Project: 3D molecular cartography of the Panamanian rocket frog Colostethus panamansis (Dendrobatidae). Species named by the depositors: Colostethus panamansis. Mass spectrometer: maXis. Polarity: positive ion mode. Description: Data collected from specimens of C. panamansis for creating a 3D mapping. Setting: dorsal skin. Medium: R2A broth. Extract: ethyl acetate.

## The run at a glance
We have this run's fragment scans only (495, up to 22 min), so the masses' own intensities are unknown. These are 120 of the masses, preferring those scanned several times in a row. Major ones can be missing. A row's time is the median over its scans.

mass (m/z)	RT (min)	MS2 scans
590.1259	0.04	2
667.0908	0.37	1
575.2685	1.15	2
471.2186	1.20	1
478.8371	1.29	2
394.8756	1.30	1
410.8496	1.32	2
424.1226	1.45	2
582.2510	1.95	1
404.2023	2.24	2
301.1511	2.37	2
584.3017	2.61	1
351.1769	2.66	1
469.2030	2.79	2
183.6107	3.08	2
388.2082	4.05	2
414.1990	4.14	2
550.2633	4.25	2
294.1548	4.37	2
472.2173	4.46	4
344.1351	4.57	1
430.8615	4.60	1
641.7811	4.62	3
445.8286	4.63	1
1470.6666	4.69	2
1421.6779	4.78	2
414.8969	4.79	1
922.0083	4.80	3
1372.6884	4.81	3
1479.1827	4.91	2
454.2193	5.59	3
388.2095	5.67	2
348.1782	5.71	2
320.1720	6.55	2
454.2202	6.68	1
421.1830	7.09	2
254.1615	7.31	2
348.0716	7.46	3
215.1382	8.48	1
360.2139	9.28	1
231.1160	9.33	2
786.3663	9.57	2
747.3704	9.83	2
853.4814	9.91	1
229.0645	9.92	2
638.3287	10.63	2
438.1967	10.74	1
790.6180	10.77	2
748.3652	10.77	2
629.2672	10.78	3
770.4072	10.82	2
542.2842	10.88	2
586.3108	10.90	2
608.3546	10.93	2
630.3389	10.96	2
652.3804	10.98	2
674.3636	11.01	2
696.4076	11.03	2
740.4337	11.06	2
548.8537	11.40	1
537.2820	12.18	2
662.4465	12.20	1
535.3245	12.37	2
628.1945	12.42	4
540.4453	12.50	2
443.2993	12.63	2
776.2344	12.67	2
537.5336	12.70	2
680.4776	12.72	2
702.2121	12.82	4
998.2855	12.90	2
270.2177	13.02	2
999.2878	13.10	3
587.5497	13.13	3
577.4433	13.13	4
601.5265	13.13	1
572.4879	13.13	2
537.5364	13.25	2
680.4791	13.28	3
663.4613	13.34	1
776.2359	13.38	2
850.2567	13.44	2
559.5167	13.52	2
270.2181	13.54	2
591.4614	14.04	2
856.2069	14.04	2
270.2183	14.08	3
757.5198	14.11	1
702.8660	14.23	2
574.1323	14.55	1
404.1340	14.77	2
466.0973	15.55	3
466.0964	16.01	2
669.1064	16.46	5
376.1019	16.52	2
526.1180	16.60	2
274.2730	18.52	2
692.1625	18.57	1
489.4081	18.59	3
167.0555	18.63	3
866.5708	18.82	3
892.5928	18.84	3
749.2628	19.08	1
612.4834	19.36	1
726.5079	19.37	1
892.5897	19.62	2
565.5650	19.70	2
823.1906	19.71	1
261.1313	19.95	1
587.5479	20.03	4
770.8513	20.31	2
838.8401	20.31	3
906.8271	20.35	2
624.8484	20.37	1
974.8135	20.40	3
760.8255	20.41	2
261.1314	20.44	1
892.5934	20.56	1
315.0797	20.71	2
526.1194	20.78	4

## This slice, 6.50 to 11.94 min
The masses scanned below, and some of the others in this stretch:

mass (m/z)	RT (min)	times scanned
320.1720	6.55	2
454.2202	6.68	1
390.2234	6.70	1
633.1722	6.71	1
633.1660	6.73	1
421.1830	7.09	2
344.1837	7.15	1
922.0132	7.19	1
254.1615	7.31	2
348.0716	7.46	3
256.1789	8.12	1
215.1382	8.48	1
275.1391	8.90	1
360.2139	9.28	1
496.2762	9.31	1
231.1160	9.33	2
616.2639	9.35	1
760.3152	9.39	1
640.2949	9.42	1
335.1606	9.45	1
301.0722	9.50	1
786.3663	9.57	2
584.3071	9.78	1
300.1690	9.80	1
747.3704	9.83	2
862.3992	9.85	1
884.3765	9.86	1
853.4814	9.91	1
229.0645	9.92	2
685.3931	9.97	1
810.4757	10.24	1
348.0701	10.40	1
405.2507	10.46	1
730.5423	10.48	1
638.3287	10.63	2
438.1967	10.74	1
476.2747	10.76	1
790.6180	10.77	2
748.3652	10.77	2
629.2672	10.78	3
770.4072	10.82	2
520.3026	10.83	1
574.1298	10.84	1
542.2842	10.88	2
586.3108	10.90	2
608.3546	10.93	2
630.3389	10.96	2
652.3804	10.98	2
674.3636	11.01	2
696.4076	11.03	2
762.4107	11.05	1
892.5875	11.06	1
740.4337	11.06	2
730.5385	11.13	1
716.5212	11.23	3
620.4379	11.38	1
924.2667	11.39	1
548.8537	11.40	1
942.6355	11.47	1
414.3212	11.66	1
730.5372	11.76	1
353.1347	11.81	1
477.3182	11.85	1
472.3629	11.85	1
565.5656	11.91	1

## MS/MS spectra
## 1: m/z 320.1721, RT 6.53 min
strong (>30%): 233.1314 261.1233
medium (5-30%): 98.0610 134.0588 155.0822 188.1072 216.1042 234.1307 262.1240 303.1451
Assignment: [M+H]+ of C15H21N5O3; a weak lead is N=C(N)NCCCC1NC(=O)C(Cc2ccc(O)cc2)NC1=O or something close to it.
Peaks: 98.0610 C5H8NO+; 155.0822 C7H11N2O2+; 188.1072 C12H14NO+; 216.1042 C13H14NO2+; 261.1233 C14H17N2O3+; 303.1451 C15H19N4O3+

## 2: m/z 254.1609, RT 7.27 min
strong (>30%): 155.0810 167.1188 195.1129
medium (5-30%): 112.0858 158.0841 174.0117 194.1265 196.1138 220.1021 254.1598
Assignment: [M+H]+ of C11H19N5O2; a weak lead is Verpacamide A, NC(N)=NCCCC1NC(=O)C2CCCN2C1=O or something close to it. A better scan would help confirm this.
Peaks: 112.0858 C5H10N3+; 155.0810 C7H11N2O2+; 167.1188 C9H15N2O+; 195.1129 C10H15N2O2+; 254.1598 C11H20N5O2+ precursor

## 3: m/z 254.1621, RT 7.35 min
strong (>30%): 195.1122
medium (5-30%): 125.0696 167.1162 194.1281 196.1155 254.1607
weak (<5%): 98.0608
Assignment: Ion C11H20N5O2+, likely [M+H]+ of C11H19N5O2; structure open. Class: Carboxylic acids and derivatives.
Peaks: 98.0608 C5H8NO+; 194.1281 C10H16N3O+; 195.1122 C10H15N2O2+; 254.1607 C11H20N5O2+ precursor
Candidates for C11H19N5O2 [M+H]+, with the chance of each: Verpacamide A, NC(N)=NCCCC1NC(=O)C2CCCN2C1=O: 0.35; not listed: 0.65

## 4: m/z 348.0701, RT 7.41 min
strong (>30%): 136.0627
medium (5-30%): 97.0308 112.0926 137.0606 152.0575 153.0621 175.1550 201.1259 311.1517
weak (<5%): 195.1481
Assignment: Ion C10H15N5O7P+, likely [M+H]+ of C10H14N5O7P; structure open. Class: Purine nucleotides.
Candidates for C10H14N5O7P [M+H]+, with the chance of each: adenosine 5'-monophosphate, Nc1ncnc2c1ncn2C1OC(COP(=O)(O)O)C(O)C1O: 0.34; 2'-Adenylic acid, Nc1ncnc2c1ncn2C1OC(CO)C(O)C1OP(=O)(O)O: 0.07; Alpha-adenosine monophosphate, Nc1ncnc2ncn(C3OC(COP(=O)(O)O)C(O)C3O)c12: 0.06; 7-(5-O-phosphono-ribofuranosyl)-7H-purin-2-amine, N=c1nc2ncn(C3OC(COP(=O)(O)O)C(O)C3O)c2c[nH]1: 0.06; 9-(5-O-phosphono-ribofuranosyl)-9H-purin-2-amine, Nc1ncc2ncn(C3OC(COP(=O)(O)O)C(O)C3O)c2n1: 0.03; not listed: 0.44

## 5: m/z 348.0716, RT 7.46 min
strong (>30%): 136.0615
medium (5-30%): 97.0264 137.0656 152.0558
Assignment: [M+H]+ of C10H14N5O7P; best candidate, uncertain: adenosine 5'-monophosphate, Nc1ncnc2c1ncn2C1OC(COP(=O)(O)O)C(O)C1O.
Candidates for C10H14N5O7P [M+H]+, with the chance of each: adenosine 5'-monophosphate, Nc1ncnc2c1ncn2C1OC(COP(=O)(O)O)C(O)C1O: 0.53; 3'-AMP, Nc1ncnc2c1ncn2C1OC(CO)C(OP(=O)(O)O)C1O: 0.06; 2'-Adenylic acid, Nc1ncnc2c1ncn2C1OC(CO)C(O)C1OP(=O)(O)O: 0.05; 7-(5-O-phosphono-ribofuranosyl)-7H-purin-2-amine, N=c1nc2ncn(C3OC(COP(=O)(O)O)C(O)C3O)c2c[nH]1: 0.04; Alpha-adenosine monophosphate, Nc1ncnc2ncn(C3OC(COP(=O)(O)O)C(O)C3O)c12: 0.03; not listed: 0.29

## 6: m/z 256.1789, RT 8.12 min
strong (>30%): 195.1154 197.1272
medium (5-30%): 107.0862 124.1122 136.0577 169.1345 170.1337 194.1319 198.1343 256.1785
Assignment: Best ion formula, uncertain: C11H22N5O2+. A better scan would help confirm this.
Peaks: 107.0862 C8H11+; 124.1122 C8H14N+; 169.1345 C9H17N2O+; 197.1272 C10H17N2O2+; 198.1343 C8H16N5O+; 256.1785 C11H22N5O2+ precursor

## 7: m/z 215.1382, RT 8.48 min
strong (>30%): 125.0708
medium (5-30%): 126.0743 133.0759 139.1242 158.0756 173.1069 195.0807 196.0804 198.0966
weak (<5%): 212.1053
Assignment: Candidate ion formulas, none certain: C10H19N2O3+ 0.10. Low-mass fragments fit 139.1242 C8H15N2+.

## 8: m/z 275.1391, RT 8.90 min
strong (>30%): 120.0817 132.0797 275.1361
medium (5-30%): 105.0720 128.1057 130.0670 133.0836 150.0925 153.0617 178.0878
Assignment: Best ion formula, uncertain: C15H19N2O3+.
Peaks: 120.0817 C8H10N+; 128.1057 C7H14NO+; 130.0670 C9H8N+; 132.0797 C9H10N+; 150.0925 C9H12NO+; 178.0878 C10H12NO2+; 275.1361 C15H19N2O3+ precursor

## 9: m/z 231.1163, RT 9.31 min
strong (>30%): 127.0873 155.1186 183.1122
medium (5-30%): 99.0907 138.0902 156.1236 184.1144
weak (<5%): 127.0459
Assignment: [M+H]+ of C10H18N2O2S; a weak lead is 3-(2-methylsulfanylethyl)-6-propan-2-ylpiperazine-2,5-dione, CSCCC1NC(=O)C(C(C)C)NC1=O or something close to it.
Peaks: 99.0907 C5H11N2+; 127.0873 C6H11N2O+; 138.0902 C8H12NO+; 155.1186 C8H15N2O+; 183.1122 C9H15N2O2+

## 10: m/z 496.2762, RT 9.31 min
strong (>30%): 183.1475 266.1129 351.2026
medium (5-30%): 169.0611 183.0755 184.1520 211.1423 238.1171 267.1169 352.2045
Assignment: Ion C23H38N5O7+, likely [M+H]+ of C23H37N5O7; structure open. Class: Polypeptides.
Peaks: 169.0611 C7H9N2O3+; 183.0755 C8H11N2O3+; 266.1129 C12H16N3O4+
Candidates for C23H37N5O7 [M+H]+, with the chance of each: CCC(C)C(NC(=O)C1CCCN1C(=O)CNC(=O)C1CCC(=O)N1)C(=O)NC(C(=O)O)C(C)C (in silico): 0.15; CC(C)CC(NC(=O)C1CCCN1C(=O)CNC(=O)C1CCC(=O)N1)C(=O)NC(C(=O)O)C(C)C (in silico): 0.04; not listed: 0.81

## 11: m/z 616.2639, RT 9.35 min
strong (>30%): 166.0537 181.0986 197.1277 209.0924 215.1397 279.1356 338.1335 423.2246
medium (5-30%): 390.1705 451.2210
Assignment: No confident match or formula.

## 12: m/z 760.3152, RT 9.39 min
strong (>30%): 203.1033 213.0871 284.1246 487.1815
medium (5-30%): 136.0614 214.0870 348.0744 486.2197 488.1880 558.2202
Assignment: Ion C34H46N7O13+, likely [M+H]+ of C34H45N7O13; structure open.
Candidates for C34H45N7O13 [M+H]+, with the chance of each: CC(NC(=O)C(CC(=O)O)NC(=O)C1CCCN1C(=O)C(Cc1ccc(O)cc1)NC(=O)C1CCC(=O)N1)C(=O)N1CCCC1C(=O)NC(CO)C(=O)O (in silico): 0.17; not listed: 0.83

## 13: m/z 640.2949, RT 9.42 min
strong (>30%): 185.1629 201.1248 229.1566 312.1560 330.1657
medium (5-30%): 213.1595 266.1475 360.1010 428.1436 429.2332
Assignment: Ion C25H47N5O12P+, likely [M+H]+ of C25H46N5O12P; structure open.
Peaks: 213.1595 C11H21N2O2+

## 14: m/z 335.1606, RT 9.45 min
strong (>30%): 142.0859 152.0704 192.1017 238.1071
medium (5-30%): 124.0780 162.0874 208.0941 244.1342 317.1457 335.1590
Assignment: Best ion formula, uncertain: C17H23N2O5+.
Peaks: 142.0859 C7H12NO2+; 152.0704 C8H10NO2+; 192.1017 C11H14NO2+; 238.1071 C12H16NO4+; 244.1342 C15H18NO2+; 335.1590 C17H23N2O5+ precursor

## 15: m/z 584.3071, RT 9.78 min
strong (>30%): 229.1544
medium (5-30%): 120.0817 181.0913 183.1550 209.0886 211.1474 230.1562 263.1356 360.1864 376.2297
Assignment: Ion C30H42N5O7+, likely [M+H]+ of C30H41N5O7; structure open. A better scan would help confirm this.
Peaks: 120.0817 C8H10N+; 181.0913 C4H13N4O4+; 209.0886 C5H13N4O5+; 211.1474 C16H19+; 229.1544 C11H21N2O3+; 263.1356 C9H19N4O5+; 360.1864 C14H26N5O6+

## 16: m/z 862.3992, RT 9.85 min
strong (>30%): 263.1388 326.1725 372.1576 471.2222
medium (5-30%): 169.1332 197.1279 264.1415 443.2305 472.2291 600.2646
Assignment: Ion C43H56N7O12+, likely [M+H]+ of C43H55N7O12; structure open.
Peaks: 169.1332 C9H17N2O+; 197.1279 C10H17N2O2+; 263.1388 C14H19N2O3+

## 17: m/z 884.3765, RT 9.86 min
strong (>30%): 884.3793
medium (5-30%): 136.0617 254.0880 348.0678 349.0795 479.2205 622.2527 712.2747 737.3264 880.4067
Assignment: Appears at about the same time as scan 16, and together they fit one molecule, C43H55N7O12, as [M+H]+ there and [M+Na]+ here. That would make the ion C43H55N7NaO12+.

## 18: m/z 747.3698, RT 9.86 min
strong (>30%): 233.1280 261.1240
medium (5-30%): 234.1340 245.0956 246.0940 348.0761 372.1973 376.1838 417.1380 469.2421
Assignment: Best ion formula, uncertain: C39H51N6O9+. A better scan would help confirm this.
Peaks: 233.1280 C13H17N2O2+; 261.1240 C14H17N2O3+

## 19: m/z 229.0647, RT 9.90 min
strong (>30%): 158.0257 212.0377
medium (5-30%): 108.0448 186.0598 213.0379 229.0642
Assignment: Ion C9H13N2O3S+, likely [M+H]+ of C9H12N2O3S; structure open.
Peaks: 108.0448 C6H6NO+; 158.0257 C6H8NO2S+; 186.0598 C8H12NO2S+; 212.0377 C9H10NO3S+; 229.0642 C9H13N2O3S+ precursor

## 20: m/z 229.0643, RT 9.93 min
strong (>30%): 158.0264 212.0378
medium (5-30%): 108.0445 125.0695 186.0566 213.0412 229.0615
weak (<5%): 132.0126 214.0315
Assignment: Ion C9H13N2O3S+, likely [M+H]+ of C9H12N2O3S; structure open.
Peaks: 108.0445 C6H6NO+; 125.0695 C6H9N2O+; 132.0126 C4H6NO2S+; 158.0264 C6H8NO2S+; 186.0566 C8H12NO2S+; 212.0378 C9H10NO3S+; 229.0615 C9H13N2O3S+ precursor

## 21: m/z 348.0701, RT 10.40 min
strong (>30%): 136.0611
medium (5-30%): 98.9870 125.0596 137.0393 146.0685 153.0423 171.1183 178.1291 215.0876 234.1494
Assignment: Ion C10H15N5O7P+, likely [M+H]+ of C10H14N5O7P; structure open.
Candidates for C10H14N5O7P [M+H]+, with the chance of each: 2'-Adenylic acid, Nc1ncnc2c1ncn2C1OC(CO)C(O)C1OP(=O)(O)O: 0.10; 3'-AMP, Nc1ncnc2c1ncn2C1OC(CO)C(OP(=O)(O)O)C1O: 0.05; 7-(5-O-phosphono-ribofuranosyl)-7H-purin-2-amine, N=c1nc2ncn(C3OC(COP(=O)(O)O)C(O)C3O)c2c[nH]1: 0.04; not listed: 0.81

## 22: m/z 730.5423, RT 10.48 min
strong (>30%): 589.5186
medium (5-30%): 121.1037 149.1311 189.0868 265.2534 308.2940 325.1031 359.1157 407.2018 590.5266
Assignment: Lipid: PE 35:2 (C40H76NO8P, [M+H]+). Sum composition; the individual chains are not resolved.
Peaks: 149.1311 C11H17+; 265.2534 C18H33O+; 308.2940 C20H38NO+; 589.5186 C38H69O4+; 590.5266 C34H73NO4P+

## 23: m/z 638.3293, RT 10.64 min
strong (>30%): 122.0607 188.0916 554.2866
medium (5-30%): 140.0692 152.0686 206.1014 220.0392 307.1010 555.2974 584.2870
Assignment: Candidate ion formulas, none certain: C29H53NO12P+ 0.21.

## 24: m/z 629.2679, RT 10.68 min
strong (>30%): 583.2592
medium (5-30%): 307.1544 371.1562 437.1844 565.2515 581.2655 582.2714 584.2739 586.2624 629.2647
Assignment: Candidate ion formulas, none certain: C32H41N2O11+ 0.09. Losses from the precursor: CH2O2 to 583.2592, CH4S to 581.2655, CH2O2 + H2O to 565.2515.

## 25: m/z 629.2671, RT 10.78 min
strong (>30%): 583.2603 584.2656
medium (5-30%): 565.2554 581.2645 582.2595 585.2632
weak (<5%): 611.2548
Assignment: Candidate ion formulas, none certain: C39H37N2O6+ 0.28; C32H41N2O11+ 0.12. Losses from the precursor: CH2O2 to 583.2603, CH4S to 581.2645, CH2O2 + H2O to 565.2554.

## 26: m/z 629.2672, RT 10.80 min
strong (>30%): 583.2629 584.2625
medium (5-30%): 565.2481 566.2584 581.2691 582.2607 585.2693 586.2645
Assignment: Candidate ion formulas, none certain: C39H37N2O6+ 0.15. Losses from the precursor: CH2O2 to 583.2629, CH2O2 + H2O to 565.2481.

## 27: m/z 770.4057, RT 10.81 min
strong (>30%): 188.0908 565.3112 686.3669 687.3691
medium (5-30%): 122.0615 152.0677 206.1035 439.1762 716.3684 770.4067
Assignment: Losses from the precursor: 3 H2O to 716.3684.

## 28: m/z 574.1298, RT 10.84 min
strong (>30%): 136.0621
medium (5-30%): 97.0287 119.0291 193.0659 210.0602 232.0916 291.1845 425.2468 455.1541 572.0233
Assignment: Best ion formula, uncertain: C19H25N7O12P+.
Peaks: 97.0287 C5H5O2+; 291.1845 C15H23N4O2+; 455.1541 C17H23N6O9+
Candidates for C19H24N7O12P [M+H]+, with the chance of each: Nc1ncnc2c1ncn2C1OC(CO)C(OP(=O)(O)OCC2OC(n3ccc(=O)[nH]c3=O)C(O)C2O)C1O: 0.14; Uridylyladenosine, Nc1ncnc2c1ncn2C1OC(COP(=O)(O)OC2C(CO)OC(n3ccc(=O)[nH]c3=O)C2O)C(O)C1O: 0.08; Nc1ncnc2c1ncn2C1OC(COP(=O)(O)OC2C(O)C(CO)OC2n2ccc(O)nc2=O)C(O)C1O: 0.05; Nc1ncnc2c1ncn2C1OC(CC2(n3ccc(=O)[nH]c3=O)OC(COP(=O)(O)O)C(O)C2O)C(O)C1O: 0.04; Nc1ncnc2c1ncn2C1OC(COP(=O)(O)OCC2OC(n3ccc(=O)[nH]c3=O)C(O)C2O)C(O)C1O: 0.04; not listed: 0.65

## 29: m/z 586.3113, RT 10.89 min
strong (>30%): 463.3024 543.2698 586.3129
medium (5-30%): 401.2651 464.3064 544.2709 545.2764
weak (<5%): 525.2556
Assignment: Tentatively the lipid PE 22:2;O (C27H50NO9P, [M+Na]+).
Peaks: 463.3024 C25H44NaO6+; 525.2556 C25H43NaO8P+; 543.2698 C25H45NaO9P+; 586.3129 C27H50NNaO9P+ precursor

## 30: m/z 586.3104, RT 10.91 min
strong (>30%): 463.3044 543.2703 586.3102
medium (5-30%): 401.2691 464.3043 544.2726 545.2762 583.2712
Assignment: Tentatively the lipid PE 22:2;O (C27H50NO9P, [M+Na]+).
Peaks: 463.3044 C25H44NaO6+; 464.3043 C26H42NO6+; 543.2703 C25H45NaO9P+; 586.3102 C27H50NNaO9P+ precursor

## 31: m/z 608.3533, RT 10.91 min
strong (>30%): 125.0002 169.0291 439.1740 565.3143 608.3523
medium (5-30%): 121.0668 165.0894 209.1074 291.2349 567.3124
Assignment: Candidate ion formulas, none certain: C29H55NO10P+ 0.12.

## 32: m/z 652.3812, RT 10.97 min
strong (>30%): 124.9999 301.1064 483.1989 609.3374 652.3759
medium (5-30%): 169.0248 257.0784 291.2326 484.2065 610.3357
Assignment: Candidate ion formulas, none certain: C31H59NO11P+ 0.14. Losses from the precursor: C3H6 to 610.3357.

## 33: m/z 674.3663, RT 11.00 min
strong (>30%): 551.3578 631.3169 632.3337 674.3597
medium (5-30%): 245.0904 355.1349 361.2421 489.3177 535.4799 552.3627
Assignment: Candidate ion formulas, none certain: C40H52NO8+ 0.10.

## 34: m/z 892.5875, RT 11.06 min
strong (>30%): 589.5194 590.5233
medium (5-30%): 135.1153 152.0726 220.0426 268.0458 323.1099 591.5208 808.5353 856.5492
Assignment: Best ion formula, uncertain: C46H87NO13P+. A better scan would help confirm this.
Peaks: 135.1153 C10H15+; 589.5194 C38H69O4+; 590.5233 C34H73NO4P+; 808.5353 C41H79NO12P+

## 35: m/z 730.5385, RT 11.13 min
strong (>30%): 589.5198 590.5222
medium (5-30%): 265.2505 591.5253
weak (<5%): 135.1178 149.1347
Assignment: phosphatidylethanolamine; PE 35:2; C40H76NO8P; [M+H]+.
Peaks: 135.1178 C10H15+; 265.2505 C18H33O+; 589.5198 C38H69O4+

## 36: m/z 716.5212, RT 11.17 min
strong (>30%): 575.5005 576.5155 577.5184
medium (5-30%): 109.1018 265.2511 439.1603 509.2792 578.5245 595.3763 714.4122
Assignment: phosphatidylethanolamine; PE 34:2; C39H74NO8P; [M+H]+. Only the total of carbons and double bonds is known.
Peaks: 109.1018 C8H13+; 265.2511 C18H33O+; 575.5005 C37H67O4+; 577.5184 C37H69O4+

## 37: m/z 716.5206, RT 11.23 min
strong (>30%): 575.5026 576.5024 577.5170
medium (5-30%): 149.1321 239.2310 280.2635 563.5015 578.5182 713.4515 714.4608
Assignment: Fragments are those of a phosphatidylethanolamine. Mass fits PE 34:2, C39H74NO8P, as [M+H]+.
Peaks: 149.1321 C11H17+; 280.2635 C18H34NO+; 575.5026 C37H67O4+; 576.5024 C36H66NO4+

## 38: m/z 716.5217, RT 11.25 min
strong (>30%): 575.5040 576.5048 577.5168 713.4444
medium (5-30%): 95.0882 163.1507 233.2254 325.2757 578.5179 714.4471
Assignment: phosphatidylethanolamine; PE 34:2; C39H74NO8P; [M+H]+.
Peaks: 233.2254 C17H29+; 325.2757 C20H37O3+; 575.5040 C37H67O4+

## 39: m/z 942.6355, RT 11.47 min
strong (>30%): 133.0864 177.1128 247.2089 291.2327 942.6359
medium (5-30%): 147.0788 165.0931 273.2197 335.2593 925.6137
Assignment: Losses from the precursor: NH3 to 925.6137.

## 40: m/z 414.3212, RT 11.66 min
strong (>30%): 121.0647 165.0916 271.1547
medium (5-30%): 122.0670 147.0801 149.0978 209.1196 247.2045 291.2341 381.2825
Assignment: Best ion formula, uncertain: C23H44NO5+. A better scan would help confirm this.
Peaks: 121.0647 C8H9O+; 147.0801 C10H11O+; 149.0978 C10H13O+; 165.0916 C10H13O2+; 271.1547 C14H23O5+

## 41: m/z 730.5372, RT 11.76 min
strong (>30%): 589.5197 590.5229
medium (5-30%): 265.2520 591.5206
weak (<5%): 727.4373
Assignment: Lipid: PE 35:2 (C40H76NO8P, [M+H]+).
Peaks: 265.2520 C18H33O+; 589.5197 C38H69O4+

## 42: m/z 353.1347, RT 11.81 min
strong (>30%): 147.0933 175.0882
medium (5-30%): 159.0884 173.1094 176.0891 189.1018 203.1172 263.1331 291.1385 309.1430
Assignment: Ion C16H21N2O7+, likely [M+H]+ of C16H20N2O7; structure open.
Peaks: 147.0933 C9H11N2+; 173.1094 C11H13N2+; 175.0882 C10H11N2O+; 189.1018 C11H13N2O+; 203.1172 C12H15N2O+; 309.1430 C15H21N2O5+
Candidates for C16H20N2O7 [M+H]+, with the chance of each: Cc1cc2nc(C(=O)O)c(=O)n(CC(O)C(O)C(O)CO)c2cc1C: 0.46; not listed: 0.54

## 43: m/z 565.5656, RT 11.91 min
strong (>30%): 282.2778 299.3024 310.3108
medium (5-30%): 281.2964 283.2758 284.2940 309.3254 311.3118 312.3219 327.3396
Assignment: Ion C36H73N2O2+, likely [M+H]+ of C36H72N2O2; structure open.
Peaks: 281.2964 C18H37N2+; 282.2778 C18H36NO+; 283.2758 C17H35N2O+; 284.2940 C18H38NO+; 299.3024 C18H39N2O+; 309.3254 C20H41N2+; 310.3108 C20H40NO+; 327.3396 C20H43N2O+
Candidates for C36H72N2O2 [M+H]+, with the chance of each: N-[2-(hexadecanoylamino)ethyl]octadecanamide, CCCCCCCCCCCCCCCCCC(=O)NCCNC(=O)CCCCCCCCCCCCCCC: 0.55; not listed: 0.45

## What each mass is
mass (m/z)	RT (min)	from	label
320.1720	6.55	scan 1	tentatively N=C(N)NCCCC1NC(=O)C(Cc2ccc(O)cc2)NC1=O or an isomer, C15H21N5O3 [M+H]+
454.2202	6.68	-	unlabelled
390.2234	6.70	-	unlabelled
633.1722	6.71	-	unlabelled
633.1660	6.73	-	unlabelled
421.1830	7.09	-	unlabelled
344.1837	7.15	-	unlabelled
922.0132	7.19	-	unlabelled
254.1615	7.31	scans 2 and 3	tentatively Verpacamide A or an isomer, C11H19N5O2 [M+H]+
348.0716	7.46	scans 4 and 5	tentatively adenosine 5'-monophosphate, C10H14N5O7P [M+H]+
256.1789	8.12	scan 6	tentatively C11H22N5O2+
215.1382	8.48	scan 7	unlabelled
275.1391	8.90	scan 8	tentatively C15H19N2O3+
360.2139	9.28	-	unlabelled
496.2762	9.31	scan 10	probably C23H37N5O7 [M+H]+
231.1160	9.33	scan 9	tentatively 3-(2-methylsulfanylethyl)-6-propan-2-ylpiperazine-2,5-dione or an isomer, C10H18N2O2S [M+H]+
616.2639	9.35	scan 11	unlabelled
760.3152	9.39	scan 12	probably C34H45N7O13 [M+H]+
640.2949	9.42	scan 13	probably C25H46N5O12P [M+H]+
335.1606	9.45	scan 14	tentatively C17H23N2O5+
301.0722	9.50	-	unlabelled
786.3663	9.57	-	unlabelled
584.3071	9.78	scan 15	probably C30H41N5O7 [M+H]+
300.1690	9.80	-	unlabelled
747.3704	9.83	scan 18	tentatively C39H51N6O9+
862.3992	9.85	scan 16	probably C43H55N7O12 [M+H]+
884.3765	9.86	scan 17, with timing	probably [M+Na]+ of the molecule that gives 862.3992 (C43H55N7O12)
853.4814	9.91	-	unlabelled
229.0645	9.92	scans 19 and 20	probably C9H12N2O3S [M+H]+
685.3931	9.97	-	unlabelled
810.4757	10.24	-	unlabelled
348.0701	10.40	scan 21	probably C10H14N5O7P [M+H]+
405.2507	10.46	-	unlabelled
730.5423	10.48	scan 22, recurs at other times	PE 35:2, C40H76NO8P [M+H]+ (perhaps background, or a peak's tail)
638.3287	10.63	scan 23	unlabelled
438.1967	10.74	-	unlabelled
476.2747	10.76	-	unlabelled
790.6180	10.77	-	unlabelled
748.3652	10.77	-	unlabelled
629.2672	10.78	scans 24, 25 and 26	unlabelled
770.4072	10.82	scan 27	unlabelled
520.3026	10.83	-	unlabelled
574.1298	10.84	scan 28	tentatively C19H25N7O12P+
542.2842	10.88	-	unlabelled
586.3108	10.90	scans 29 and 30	tentatively PE 22:2;O, C27H50NO9P [M+Na]+
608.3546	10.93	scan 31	unlabelled
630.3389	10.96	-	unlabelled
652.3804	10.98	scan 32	unlabelled
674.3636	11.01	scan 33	unlabelled
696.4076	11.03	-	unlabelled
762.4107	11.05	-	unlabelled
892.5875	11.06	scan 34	tentatively C46H87NO13P+
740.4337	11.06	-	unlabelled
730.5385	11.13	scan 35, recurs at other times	PE 35:2, C40H76NO8P [M+H]+ (perhaps background, or a peak's tail)
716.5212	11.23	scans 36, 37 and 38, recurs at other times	PE 34:2, C39H74NO8P [M+H]+ (perhaps background, or a peak's tail)
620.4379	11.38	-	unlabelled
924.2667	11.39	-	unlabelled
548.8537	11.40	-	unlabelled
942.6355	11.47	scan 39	unlabelled
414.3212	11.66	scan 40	tentatively C23H44NO5+
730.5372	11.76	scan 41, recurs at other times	PE 35:2, C40H76NO8P [M+H]+ (perhaps background, or a peak's tail)
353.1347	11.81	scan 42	probably C16H20N2O7 [M+H]+
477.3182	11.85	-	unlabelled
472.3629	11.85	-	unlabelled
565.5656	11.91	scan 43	probably C36H72N2O2 [M+H]+

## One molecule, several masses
- At 9.85 min, 2 masses probably come from one molecule, C43H55N7O12: 862.3992 [M+H]+ and 884.3765 [M+Na]+.